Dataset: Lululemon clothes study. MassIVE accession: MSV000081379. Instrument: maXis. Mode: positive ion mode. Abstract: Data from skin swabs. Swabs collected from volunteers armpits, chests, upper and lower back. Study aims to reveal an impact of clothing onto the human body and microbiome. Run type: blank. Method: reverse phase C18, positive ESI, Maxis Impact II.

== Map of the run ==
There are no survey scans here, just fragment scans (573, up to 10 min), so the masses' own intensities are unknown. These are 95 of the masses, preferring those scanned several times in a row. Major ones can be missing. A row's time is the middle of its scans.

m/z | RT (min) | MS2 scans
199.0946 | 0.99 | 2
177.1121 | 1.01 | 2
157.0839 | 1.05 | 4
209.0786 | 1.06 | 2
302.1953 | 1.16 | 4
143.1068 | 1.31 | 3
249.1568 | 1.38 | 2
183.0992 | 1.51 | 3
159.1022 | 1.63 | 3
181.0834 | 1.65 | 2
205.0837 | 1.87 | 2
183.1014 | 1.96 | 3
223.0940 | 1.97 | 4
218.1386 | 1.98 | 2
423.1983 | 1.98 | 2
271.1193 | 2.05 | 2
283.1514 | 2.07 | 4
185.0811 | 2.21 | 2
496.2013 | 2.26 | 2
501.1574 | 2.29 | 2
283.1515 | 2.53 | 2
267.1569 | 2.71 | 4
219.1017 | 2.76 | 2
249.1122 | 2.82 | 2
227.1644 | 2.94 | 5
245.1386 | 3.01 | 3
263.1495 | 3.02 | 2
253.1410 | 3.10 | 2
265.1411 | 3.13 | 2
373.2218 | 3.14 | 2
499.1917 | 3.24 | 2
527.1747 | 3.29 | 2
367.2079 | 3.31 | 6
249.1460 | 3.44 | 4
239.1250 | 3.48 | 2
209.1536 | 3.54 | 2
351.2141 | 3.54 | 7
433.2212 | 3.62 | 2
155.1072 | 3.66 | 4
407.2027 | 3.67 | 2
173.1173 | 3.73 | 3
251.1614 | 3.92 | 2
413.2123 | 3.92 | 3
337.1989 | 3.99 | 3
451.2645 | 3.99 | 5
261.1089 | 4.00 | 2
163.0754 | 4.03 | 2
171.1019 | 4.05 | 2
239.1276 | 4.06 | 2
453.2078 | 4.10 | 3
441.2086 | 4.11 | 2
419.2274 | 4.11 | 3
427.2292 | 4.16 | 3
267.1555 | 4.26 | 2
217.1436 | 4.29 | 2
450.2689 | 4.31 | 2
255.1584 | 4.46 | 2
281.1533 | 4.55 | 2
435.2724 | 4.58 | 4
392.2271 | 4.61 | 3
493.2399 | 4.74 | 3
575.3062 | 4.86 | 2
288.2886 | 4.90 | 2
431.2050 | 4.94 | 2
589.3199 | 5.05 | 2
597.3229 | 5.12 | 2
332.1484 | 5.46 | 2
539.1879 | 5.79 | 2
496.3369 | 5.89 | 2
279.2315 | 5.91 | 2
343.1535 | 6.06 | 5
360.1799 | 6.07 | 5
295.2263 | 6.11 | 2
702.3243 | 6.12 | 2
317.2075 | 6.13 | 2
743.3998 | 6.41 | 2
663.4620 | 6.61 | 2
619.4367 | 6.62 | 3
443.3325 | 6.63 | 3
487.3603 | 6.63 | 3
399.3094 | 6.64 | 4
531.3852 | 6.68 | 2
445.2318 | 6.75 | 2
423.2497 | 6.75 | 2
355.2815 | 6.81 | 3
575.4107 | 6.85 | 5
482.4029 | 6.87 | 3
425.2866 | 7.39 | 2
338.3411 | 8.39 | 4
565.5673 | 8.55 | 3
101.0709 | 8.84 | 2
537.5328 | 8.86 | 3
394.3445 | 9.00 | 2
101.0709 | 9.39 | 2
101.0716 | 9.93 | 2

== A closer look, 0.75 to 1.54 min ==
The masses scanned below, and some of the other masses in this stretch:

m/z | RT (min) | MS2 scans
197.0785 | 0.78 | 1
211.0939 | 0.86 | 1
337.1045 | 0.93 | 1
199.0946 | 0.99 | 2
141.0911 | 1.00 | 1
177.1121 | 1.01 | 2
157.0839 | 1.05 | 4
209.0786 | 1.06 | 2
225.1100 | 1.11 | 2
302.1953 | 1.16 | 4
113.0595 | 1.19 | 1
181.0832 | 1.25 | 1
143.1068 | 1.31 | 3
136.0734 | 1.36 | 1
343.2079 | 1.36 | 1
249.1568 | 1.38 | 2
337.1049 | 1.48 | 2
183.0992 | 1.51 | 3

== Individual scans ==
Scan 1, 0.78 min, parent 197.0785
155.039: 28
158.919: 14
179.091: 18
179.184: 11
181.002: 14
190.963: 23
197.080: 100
Ion formula C8H14NaO4+; adduct and structure open. A better scan would help confirm this.

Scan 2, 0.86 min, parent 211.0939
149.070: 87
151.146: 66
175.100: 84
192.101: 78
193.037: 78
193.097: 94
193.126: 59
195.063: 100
Best ion formula, uncertain: C11H15O4+. A better scan would help confirm this. Much of the strong signal is not assigned to this ion.

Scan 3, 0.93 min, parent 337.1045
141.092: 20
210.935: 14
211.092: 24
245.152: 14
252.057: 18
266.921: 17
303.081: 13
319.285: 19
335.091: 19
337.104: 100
Best ion formula, uncertain: C18H18NaO5+. Another ion of the same compound would help confirm this.

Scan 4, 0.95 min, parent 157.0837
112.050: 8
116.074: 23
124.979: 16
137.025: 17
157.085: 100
Best ion formula, uncertain: C6H14NaO3+. A better scan would help confirm this.

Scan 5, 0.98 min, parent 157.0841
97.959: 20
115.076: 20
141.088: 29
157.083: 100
Best ion formula, uncertain: C6H14NaO3+. A better scan would help confirm this.

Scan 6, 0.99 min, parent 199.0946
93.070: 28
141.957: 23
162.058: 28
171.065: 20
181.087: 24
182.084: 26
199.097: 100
Best ion formula, uncertain: C10H15O4+. A better scan would help confirm this.

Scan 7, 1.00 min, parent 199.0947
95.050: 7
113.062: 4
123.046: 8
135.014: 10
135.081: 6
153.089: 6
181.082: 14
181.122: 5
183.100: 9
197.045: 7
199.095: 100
Best ion formula, uncertain: C10H15O4+. A better scan would help confirm this.

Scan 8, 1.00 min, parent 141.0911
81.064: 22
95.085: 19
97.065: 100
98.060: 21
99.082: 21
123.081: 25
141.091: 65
Best ion formula, uncertain: C8H13O2+.
Structure candidates for C8H12O2 [M+H]+, most likely first: 2-[(1S)-1-methyl-3-oxocyclopentyl]acetaldehyde, CC1(CC=O)CCC(=O)C1: 9%; CCCC=CC(=O)CC=O (in silico): 5%; 2-(1-methyl-2-oxocyclopentyl)acetaldehyde, CC1(CC=O)CCCC1=O: 5%; 3,4-dimethyl-5-oxohex-3-enal, CC(=O)C(C)=C(C)CC=O: 3%; none of these: 78%

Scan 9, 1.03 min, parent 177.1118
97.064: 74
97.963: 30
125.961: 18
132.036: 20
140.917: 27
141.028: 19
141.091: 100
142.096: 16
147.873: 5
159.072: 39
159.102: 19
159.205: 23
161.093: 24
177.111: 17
Ion C8H17O4+, likely [M+H]+ of C8H16O4; structure open.

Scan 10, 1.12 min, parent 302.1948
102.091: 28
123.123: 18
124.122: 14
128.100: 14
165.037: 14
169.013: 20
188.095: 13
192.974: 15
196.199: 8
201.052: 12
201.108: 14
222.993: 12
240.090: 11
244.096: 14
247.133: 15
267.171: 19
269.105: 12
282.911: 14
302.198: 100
Best ion formula, uncertain: C15H28NO5+. A better scan would help confirm this. Much of the strong signal is not assigned to this ion.

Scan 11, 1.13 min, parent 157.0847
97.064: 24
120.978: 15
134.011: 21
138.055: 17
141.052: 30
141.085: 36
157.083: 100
Best ion formula, uncertain: C6H14NaO3+. A better scan would help confirm this.

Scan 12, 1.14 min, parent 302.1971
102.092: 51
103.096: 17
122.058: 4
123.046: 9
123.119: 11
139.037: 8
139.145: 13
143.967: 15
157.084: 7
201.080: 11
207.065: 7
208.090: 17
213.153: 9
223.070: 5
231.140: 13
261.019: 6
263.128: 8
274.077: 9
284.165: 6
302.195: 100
Ion C15H28NO5+, likely [M+H]+ of C15H27NO5; structure open. A better scan would help confirm this.
Structure candidates for C15H27NO5 [M+H]+, most likely first: CC1(C)CC(OC(=O)CCC(=O)O)CC(C)(C)N1CCO: 46%; CC1(C)CC(O)CC(C)(C)N1CCOC(=O)CCC(=O)O: 3%; CCON1C(C)(C)CC(OC(=O)CCC(=O)O)CC1(C)C: 3%; none of these: 48%

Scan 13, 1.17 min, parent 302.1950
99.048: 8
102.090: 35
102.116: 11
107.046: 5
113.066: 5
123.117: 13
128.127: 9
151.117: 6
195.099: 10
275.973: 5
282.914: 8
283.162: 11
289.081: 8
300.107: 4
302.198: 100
Ion formula C15H28NO5+; adduct and structure open. A better scan would help confirm this.

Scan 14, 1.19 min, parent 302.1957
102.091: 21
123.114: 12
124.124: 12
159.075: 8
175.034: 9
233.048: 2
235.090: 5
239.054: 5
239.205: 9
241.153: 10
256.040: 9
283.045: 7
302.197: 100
Ion formula C15H28NO5+; adduct and structure open. A better scan would help confirm this.

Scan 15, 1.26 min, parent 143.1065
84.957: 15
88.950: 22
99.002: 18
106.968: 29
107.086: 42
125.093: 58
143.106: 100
Ion formula C8H15O2+; adduct and structure open.

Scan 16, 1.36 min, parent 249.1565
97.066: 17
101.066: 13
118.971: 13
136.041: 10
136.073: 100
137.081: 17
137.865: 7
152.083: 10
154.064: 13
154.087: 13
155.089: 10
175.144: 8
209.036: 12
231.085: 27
Ion formula C12H22N2NaO2+; adduct and structure open. A better scan would help confirm this.

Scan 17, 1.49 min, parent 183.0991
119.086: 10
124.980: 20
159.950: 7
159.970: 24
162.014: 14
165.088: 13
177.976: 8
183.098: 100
Best ion formula, uncertain: C8H16NaO3+. A better scan would help confirm this.

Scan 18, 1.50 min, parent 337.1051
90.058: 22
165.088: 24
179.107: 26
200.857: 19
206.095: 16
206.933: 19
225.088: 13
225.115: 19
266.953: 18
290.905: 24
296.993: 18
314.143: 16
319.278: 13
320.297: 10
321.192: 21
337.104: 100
Best ion formula, uncertain: C18H18NaO5+. Another ion of the same compound would help confirm this.

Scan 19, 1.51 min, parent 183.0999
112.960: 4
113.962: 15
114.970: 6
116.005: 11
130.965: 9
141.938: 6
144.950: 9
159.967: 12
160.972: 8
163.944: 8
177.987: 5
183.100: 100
Best ion formula, uncertain: C8H16NaO3+. A better scan would help confirm this.

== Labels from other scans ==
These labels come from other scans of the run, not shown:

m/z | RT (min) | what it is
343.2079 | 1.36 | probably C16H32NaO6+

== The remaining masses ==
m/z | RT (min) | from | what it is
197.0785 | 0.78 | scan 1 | probably C8H14NaO4+
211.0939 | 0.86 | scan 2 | tentatively C11H15O4+ (the spectrum may be mixed)
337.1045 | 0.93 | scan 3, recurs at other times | tentatively C18H18NaO5+ (perhaps background, or a peak's tail)
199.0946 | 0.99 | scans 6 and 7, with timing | tentatively C10H15O4+, though it may just be [M+Na]+ of the molecule that gives 177.1121 (C8H16O4)
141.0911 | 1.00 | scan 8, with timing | probably [M+H-2H2O]+ of the molecule that gives 177.1121 (C8H16O4)
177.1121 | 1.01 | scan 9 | probably C8H16O4 [M+H]+
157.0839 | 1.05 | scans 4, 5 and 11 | tentatively C6H14NaO3+
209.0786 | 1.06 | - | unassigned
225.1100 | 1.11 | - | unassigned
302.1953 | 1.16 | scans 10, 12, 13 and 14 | probably C15H27NO5 [M+H]+
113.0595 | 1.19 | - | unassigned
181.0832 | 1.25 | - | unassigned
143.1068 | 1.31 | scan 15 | probably C8H15O2+
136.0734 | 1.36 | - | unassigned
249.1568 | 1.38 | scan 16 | probably C12H22N2NaO2+
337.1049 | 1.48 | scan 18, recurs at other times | tentatively C18H18NaO5+ (perhaps background, or a peak's tail)
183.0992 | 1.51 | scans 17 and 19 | tentatively C8H16NaO3+

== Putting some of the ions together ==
- At 1.01 min, 2 masses probably come from one molecule, C8H16O4: 177.1121 [M+H]+ and 141.0911 [M+H-2H2O]+.